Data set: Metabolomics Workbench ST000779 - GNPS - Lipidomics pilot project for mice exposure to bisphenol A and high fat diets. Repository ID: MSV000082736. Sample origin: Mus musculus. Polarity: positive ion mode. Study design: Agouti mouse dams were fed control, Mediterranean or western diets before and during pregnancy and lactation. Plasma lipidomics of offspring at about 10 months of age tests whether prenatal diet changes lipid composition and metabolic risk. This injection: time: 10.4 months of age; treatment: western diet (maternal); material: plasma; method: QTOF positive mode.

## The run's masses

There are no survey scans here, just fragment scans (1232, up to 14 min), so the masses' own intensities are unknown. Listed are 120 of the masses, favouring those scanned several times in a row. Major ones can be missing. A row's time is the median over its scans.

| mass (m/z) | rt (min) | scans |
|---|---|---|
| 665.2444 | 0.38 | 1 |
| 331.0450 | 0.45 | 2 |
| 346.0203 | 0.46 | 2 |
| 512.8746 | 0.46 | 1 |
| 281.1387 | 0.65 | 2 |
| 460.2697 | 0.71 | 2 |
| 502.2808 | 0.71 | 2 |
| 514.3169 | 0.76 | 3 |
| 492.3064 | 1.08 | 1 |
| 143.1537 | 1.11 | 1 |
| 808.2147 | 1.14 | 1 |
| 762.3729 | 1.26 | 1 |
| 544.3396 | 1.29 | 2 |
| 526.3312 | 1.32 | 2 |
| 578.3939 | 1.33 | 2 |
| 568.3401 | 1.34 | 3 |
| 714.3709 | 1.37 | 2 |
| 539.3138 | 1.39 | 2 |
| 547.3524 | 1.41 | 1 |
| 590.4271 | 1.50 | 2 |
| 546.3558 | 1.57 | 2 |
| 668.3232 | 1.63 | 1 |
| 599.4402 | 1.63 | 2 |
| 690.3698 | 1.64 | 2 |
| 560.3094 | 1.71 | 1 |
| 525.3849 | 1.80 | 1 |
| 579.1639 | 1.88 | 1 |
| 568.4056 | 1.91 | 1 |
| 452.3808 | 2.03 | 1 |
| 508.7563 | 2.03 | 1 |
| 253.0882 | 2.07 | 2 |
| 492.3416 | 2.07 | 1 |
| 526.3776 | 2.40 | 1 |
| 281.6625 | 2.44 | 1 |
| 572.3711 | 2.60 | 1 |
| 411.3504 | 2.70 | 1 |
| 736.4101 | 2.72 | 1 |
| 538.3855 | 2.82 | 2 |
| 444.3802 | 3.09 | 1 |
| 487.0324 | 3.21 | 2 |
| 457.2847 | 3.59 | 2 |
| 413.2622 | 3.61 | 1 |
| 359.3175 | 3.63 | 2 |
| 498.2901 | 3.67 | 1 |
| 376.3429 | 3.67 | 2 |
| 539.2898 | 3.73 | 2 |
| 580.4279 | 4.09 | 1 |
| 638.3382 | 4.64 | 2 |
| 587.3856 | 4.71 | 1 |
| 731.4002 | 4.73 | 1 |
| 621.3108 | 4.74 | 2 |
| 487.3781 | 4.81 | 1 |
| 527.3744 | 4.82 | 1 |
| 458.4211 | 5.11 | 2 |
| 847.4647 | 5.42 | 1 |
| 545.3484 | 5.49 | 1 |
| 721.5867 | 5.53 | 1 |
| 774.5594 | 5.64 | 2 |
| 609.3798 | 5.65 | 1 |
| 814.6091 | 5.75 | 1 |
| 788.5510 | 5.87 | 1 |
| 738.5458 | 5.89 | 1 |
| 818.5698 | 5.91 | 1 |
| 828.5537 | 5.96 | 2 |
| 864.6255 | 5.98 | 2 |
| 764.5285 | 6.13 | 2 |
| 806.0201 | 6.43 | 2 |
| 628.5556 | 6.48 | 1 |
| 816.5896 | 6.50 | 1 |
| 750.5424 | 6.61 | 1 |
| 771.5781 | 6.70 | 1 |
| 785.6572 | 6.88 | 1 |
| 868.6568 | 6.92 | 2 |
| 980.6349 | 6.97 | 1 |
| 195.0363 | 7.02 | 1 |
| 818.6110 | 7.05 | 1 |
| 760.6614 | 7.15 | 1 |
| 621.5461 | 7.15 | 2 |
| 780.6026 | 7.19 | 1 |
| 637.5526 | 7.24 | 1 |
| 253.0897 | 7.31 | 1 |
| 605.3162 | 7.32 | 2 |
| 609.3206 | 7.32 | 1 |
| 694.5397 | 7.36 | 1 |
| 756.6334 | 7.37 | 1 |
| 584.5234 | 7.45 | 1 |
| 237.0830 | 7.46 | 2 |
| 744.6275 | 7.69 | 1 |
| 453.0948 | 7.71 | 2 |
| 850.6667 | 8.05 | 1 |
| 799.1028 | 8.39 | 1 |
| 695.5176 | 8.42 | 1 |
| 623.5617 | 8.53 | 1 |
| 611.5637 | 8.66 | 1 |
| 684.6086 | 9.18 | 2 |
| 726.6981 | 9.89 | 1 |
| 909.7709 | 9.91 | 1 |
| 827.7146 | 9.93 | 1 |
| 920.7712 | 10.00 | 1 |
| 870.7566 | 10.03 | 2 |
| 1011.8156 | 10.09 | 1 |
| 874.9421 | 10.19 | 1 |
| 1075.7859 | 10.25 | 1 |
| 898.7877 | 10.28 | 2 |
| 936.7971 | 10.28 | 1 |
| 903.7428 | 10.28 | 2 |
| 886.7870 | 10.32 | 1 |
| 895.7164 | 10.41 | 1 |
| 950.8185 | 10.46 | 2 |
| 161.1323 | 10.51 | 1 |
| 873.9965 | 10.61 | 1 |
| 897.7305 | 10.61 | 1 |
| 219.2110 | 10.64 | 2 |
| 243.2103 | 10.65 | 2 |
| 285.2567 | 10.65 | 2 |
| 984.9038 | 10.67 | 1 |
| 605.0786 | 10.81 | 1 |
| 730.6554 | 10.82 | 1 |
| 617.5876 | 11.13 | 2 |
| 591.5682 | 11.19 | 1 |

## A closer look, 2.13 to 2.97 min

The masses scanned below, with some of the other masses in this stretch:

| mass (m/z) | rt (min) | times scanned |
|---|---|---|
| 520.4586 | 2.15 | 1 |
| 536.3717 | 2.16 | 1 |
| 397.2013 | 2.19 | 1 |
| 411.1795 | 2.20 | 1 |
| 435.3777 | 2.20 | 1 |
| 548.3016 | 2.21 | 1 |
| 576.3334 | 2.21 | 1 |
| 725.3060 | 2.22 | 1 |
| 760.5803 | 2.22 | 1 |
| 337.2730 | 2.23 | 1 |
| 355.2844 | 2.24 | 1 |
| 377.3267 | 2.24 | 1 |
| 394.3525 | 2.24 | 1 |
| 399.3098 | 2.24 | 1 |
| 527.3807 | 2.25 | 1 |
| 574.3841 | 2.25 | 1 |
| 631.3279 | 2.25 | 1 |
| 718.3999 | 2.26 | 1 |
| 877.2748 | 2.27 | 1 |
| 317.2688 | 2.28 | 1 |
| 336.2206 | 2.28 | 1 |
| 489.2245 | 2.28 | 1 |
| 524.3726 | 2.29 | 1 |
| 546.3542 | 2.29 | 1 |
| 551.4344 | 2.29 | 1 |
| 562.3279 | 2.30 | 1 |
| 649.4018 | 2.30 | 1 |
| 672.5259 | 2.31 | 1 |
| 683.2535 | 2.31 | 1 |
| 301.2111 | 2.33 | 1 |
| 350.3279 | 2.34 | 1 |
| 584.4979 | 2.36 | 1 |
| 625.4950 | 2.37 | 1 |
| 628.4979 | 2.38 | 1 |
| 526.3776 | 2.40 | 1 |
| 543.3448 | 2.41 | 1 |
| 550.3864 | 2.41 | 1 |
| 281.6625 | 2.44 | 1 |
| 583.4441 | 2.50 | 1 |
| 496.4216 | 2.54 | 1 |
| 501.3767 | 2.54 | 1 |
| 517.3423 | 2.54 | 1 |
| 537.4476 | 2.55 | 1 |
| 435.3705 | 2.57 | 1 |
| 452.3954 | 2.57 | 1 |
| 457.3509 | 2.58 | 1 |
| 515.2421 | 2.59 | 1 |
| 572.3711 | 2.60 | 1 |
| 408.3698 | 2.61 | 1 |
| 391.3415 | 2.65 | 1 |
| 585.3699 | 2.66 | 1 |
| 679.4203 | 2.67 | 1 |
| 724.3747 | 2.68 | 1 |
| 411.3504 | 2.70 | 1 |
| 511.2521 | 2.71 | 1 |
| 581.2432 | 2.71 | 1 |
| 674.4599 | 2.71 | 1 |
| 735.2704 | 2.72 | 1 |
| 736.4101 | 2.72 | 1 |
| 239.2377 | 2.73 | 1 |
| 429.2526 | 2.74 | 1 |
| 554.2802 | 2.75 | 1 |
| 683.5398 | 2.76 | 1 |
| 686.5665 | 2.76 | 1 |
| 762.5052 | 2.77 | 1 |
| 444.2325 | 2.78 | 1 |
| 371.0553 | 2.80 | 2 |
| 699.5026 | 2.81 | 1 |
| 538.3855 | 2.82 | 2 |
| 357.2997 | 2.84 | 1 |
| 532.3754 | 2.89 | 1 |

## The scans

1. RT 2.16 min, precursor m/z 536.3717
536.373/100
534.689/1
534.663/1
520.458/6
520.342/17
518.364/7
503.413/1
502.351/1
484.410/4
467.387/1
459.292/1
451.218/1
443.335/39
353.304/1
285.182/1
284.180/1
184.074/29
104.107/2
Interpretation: Lipid: LPC 19:1 (C27H54NO7P, [M+H]+).

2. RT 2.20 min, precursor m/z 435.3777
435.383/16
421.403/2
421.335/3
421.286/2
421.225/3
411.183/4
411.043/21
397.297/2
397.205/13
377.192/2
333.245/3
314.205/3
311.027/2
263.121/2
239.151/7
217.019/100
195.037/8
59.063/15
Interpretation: Ion formula probably C23H51N2O5+. This ion alone may not settle the call. Some main peaks are unassigned, so the spectrum may be mixed.

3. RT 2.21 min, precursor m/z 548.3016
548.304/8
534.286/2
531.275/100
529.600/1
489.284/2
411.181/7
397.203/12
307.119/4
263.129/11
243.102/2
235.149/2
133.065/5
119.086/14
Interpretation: Losses from the precursor: NH3 to 531.275. Likely formula C33H38O6 ([M+NH4]+, ion C33H42NO6+).

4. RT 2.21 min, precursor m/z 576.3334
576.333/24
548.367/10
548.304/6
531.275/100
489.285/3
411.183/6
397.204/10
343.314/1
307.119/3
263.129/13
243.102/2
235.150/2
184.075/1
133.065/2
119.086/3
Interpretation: Losses from the precursor: C2H7N to 531.275. Ranked ion formulas (unconfirmed): C35H46NO6+ 0.41.

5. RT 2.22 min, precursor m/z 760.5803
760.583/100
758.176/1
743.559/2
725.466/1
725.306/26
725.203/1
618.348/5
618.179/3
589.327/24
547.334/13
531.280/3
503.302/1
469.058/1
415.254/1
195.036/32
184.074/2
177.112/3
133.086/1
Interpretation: Ion formula probably C38H82NO13+. The call may need more than this one scan.

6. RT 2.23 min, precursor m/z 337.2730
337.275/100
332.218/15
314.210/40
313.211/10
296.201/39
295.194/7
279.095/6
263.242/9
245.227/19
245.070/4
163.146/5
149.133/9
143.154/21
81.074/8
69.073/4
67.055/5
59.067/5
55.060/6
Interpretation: Ion formula probably C21H37O3+. The call may need more than this one scan.

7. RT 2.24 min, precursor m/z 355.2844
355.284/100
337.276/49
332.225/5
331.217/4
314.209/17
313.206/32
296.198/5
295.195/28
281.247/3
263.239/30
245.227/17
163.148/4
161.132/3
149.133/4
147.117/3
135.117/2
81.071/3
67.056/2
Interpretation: Losses from the precursor: H2O to 337.276. Probably MG 18:2, C21H38O4, as [M+H]+.

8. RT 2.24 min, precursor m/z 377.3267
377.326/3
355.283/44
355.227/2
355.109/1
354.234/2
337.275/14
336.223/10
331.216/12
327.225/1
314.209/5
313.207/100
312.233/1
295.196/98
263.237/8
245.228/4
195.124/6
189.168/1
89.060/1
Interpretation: Ion formula probably C21H45O5+. This ion alone may not settle the call. Some main peaks are unassigned, so the spectrum may be mixed.

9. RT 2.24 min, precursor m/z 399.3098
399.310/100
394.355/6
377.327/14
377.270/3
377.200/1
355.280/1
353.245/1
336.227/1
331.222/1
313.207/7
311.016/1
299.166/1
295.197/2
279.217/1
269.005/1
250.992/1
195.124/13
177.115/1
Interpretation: Ion formula probably C21H44NaO5+. This ion alone may not settle the call.

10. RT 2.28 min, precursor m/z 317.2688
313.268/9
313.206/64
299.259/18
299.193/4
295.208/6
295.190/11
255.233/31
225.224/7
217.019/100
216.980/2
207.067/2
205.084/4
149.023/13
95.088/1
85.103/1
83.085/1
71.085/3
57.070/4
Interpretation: Losses from the precursor: H2O to 299.259. Ion formula probably C18H37O4+. Some main peaks are unassigned, so the spectrum may be mixed.

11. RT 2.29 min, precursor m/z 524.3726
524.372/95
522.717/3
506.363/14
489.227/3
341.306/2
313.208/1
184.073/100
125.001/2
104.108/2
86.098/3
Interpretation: Ion formula C26H55NO7P+; adduct and structure open. Likely class: Glycerophospholipids.

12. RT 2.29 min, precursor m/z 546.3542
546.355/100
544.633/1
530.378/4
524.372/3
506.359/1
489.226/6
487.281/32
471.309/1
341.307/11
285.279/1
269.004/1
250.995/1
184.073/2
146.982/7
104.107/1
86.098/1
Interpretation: Losses from the precursor: C3H9N to 487.281. Probably LPC 18:0, C26H54NO7P, as [M+Na]+.

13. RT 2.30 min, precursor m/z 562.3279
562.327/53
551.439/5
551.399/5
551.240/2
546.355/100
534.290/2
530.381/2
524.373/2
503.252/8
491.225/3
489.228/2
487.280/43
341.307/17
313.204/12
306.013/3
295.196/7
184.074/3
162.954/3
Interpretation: Appears at about the same time as scan 12, and the two masses fit one molecule, C26H54NO7P, as [M+Na]+ there and [M+K]+ here. That would make the ion C26H54KNO7P+.

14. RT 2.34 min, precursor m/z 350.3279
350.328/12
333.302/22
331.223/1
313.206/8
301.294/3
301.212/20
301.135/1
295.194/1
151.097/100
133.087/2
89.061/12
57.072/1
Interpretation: Likely formula C19H40O4 ([M+NH4]+, ion C19H44NO4+). Likely class: Organooxygen compounds.
Chance of each structure for C19H40O4 [M+NH4]+:
0.50 2-[2-(2-tridecoxyethoxy)ethoxy]ethanol, CCCCCCCCCCCCCOCCOCCOCCO
0.50 something else

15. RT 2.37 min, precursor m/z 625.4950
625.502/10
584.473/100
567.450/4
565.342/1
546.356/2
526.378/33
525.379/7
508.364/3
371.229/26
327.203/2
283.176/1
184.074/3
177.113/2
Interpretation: Ranked ion formulas (unconfirmed): C39H65N2O4+ 0.09.

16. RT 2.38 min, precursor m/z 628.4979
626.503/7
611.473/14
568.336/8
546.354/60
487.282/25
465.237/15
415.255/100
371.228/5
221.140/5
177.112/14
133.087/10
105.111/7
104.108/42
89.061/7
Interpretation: Ion formula C32H70NO10+; adduct and structure open.

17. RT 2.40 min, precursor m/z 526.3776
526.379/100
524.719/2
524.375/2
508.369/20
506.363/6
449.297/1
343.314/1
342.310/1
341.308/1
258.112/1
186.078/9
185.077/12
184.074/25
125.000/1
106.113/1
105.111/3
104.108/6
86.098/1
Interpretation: Losses from the precursor: H2O to 508.369. Small ions: 104.108 C5H14NO+. Commonly read as 104.108 (choline), though other structures fit.

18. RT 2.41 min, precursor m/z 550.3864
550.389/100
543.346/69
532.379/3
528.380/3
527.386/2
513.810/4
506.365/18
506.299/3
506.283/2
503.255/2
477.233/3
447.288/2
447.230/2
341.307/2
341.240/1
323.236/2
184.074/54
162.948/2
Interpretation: Likely formula C28H56NO7P ([M+H]+, ion C28H57NO7P+). Likely class: Glycerophospholipids.

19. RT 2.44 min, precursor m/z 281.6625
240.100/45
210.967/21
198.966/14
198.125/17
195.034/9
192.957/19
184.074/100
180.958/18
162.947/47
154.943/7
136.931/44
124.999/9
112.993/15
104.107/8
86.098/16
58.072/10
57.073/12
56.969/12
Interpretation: Unknown.

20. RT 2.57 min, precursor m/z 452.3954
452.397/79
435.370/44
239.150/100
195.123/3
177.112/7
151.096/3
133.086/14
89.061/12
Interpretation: Likely formula C24H50O6 ([M+NH4]+, ion C24H54NO6+). Likely class: Organooxygen compounds.
Chance of each structure for C24H50O6 [M+NH4]+:
0.43 CCCCCCCCCCCCCCOCCOCCOCCOCCOCCO
0.05 CCCCCCCCCCCCC(C)OCCOCCOCCOCCOCCO (in silico)
0.52 something else

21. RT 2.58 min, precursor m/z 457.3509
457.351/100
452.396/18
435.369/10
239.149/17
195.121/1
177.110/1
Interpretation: Elutes with scan 20, and together they fit one molecule, C24H50O6, as [M+NH4]+ there and [M+Na]+ here. The ion is then C24H50NaO6+.

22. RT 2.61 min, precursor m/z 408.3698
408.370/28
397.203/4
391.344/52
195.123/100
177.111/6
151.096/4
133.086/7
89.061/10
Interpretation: Losses from the precursor: NH3 to 391.344. Tentatively 2-[2-[2-(2-tetradecoxyethoxy)ethoxy]ethoxy]ethanol, CCCCCCCCCCCCCCOCCOCCOCCOCCO or a related isomer (C22H46O5, [M+NH4]+). Likely class: Organooxygen compounds.

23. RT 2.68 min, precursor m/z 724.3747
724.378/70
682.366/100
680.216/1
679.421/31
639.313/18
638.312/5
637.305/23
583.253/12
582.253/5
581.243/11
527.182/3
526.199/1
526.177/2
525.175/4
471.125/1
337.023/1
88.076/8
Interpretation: Losses from the precursor: C2H2O to 682.366. Small ions: 88.076 C4H10NO+.

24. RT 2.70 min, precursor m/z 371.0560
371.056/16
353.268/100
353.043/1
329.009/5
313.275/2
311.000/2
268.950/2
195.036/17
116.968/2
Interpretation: Reads as metal adduct ion. This scan alone may not settle the call.

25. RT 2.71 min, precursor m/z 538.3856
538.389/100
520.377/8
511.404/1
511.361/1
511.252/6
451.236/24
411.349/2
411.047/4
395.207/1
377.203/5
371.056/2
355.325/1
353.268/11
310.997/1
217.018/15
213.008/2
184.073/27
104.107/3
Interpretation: LPC 19:0, C27H56NO7P, [M+H]+; lysophosphatidylcholine by its class-specific fragments.

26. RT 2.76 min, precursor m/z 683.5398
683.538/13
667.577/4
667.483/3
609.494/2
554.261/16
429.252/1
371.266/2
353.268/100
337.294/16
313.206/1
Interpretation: Ion formula probably C38H76NaO8+.

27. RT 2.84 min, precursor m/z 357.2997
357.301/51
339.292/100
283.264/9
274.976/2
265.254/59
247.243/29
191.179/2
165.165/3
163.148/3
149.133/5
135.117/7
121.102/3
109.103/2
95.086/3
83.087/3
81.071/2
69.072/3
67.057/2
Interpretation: [M+H]+ of MG 18:1, C21H40O4.

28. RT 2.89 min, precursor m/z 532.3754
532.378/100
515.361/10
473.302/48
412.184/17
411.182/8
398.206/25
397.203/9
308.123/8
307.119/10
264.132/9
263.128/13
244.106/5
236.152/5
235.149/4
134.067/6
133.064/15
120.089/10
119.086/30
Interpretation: Losses from the precursor: C3H9N to 473.302. Ion formula probably C26H56NNaO6P+. This ion alone may not settle the call.

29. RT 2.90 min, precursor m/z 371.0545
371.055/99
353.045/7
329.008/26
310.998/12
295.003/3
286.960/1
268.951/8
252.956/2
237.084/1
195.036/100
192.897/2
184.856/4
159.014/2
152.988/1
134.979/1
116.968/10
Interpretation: Reads as metal adduct ion.

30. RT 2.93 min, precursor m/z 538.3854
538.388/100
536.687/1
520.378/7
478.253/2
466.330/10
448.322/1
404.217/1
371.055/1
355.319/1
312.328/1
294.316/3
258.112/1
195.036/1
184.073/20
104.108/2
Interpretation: lysophosphatidylcholine; LPC 19:0; C27H56NO7P; [M+H]+. The spectrum gives chain length, not branching or attachment site.

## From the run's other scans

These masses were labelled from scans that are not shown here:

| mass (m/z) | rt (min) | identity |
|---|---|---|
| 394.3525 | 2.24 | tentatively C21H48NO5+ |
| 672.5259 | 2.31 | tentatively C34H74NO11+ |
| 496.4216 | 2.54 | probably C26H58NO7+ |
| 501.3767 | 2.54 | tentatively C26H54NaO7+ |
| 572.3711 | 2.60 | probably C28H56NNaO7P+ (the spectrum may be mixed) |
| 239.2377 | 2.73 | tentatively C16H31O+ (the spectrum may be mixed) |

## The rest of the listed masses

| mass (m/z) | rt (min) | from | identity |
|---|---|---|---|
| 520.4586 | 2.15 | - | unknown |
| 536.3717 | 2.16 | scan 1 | LPC 19:1, C27H54NO7P [M+H]+ |
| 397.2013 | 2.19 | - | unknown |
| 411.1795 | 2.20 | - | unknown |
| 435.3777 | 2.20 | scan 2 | tentatively C23H51N2O5+ (the spectrum may be mixed) |
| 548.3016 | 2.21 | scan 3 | probably C33H38O6 [M+NH4]+ |
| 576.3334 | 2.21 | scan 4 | unknown |
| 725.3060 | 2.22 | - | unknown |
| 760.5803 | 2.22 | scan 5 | tentatively C38H82NO13+ |
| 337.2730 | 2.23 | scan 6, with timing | probably [M+H-H2O]+ of the molecule that gives 355.2844 (likely MG 18:2) |
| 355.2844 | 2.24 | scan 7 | likely MG 18:2, C21H38O4 [M+H]+ |
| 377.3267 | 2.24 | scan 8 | tentatively C21H45O5+ (the spectrum may be mixed) |
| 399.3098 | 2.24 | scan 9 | tentatively C21H44NaO5+ |
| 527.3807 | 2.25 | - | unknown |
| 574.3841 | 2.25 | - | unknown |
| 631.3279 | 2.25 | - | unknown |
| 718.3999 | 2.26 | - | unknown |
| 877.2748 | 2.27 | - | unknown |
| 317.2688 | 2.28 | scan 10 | tentatively C18H37O4+ (the spectrum may be mixed) |
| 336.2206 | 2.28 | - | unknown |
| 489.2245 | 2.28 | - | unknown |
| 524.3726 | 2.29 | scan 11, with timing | probably [M+H]+ of the molecule that gives 546.3542 (likely LPC 18:0) |
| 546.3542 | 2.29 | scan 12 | likely LPC 18:0, C26H54NO7P [M+Na]+ |
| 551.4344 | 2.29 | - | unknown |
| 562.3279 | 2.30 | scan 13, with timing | probably [M+K]+ of the molecule that gives 546.3542 (likely LPC 18:0) |
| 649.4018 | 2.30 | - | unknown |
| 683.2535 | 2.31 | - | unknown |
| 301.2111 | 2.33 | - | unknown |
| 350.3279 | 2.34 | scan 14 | probably C19H40O4 [M+NH4]+ |
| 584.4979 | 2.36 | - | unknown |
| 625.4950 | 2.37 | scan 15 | unknown |
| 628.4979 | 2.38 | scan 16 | C32H70NO10+ |
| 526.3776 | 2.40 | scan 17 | unknown |
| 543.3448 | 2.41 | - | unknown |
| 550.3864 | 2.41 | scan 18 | probably C28H56NO7P [M+H]+ |
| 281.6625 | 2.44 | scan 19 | unknown |
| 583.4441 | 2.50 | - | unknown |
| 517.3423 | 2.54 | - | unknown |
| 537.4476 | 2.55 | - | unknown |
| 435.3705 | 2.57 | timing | probably [M+H]+ of the molecule that gives 452.3954 (C24H50O6) |
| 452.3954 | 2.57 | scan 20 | probably C24H50O6 [M+NH4]+ |
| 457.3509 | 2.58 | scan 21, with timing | probably [M+Na]+ of the molecule that gives 452.3954 (C24H50O6) |
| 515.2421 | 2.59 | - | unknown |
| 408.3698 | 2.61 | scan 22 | tentatively 2-[2-[2-(2-tetradecoxyethoxy)ethoxy]ethoxy]ethanol or an isomer, C22H46O5 [M+NH4]+, usually a lab contaminant |
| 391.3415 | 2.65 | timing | probably [M+H]+ of the molecule that gives 408.3698 (C22H46O5), usually a lab contaminant |
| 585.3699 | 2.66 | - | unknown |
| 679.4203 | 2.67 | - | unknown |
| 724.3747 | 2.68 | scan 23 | unknown |
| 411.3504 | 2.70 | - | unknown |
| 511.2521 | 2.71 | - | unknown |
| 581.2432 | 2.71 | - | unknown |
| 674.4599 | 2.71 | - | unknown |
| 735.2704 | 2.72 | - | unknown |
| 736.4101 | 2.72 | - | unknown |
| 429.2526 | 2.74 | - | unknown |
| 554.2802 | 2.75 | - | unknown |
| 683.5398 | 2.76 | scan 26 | tentatively C38H76NaO8+ |
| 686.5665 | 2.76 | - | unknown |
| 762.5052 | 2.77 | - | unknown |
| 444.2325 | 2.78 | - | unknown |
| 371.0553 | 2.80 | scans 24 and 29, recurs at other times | probably a metal adduct ion (perhaps background, or a peak's tail) |
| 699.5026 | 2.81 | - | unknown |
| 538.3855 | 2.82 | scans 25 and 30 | LPC 19:0, C27H56NO7P [M+H]+ |
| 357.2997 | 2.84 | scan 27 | MG 18:1, C21H40O4 [M+H]+ |
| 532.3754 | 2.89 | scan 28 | tentatively C26H56NNaO6P+ |

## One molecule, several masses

- At 2.24 min, 2 masses probably come from one molecule, likely MG 18:2 (C21H38O4): 355.2844 [M+H]+ and 337.2730 [M+H-H2O]+.
- At 2.29 min, 3 masses probably come from one molecule, likely LPC 18:0 (C26H54NO7P): 546.3542 [M+Na]+, 524.3726 [M+H]+ and 562.3279 [M+K]+.
- At 2.57 min, 3 masses probably come from one molecule, C24H50O6: 452.3954 [M+NH4]+, 435.3705 [M+H]+ and 457.3509 [M+Na]+.
- At 2.61 min, 2 masses probably come from one molecule, tentatively 2-[2-[2-(2-tetradecoxyethoxy)ethoxy]ethoxy]ethanol or an isomer (C22H46O5), usually a lab contaminant: 408.3698 [M+NH4]+ and 391.3415 [M+H]+.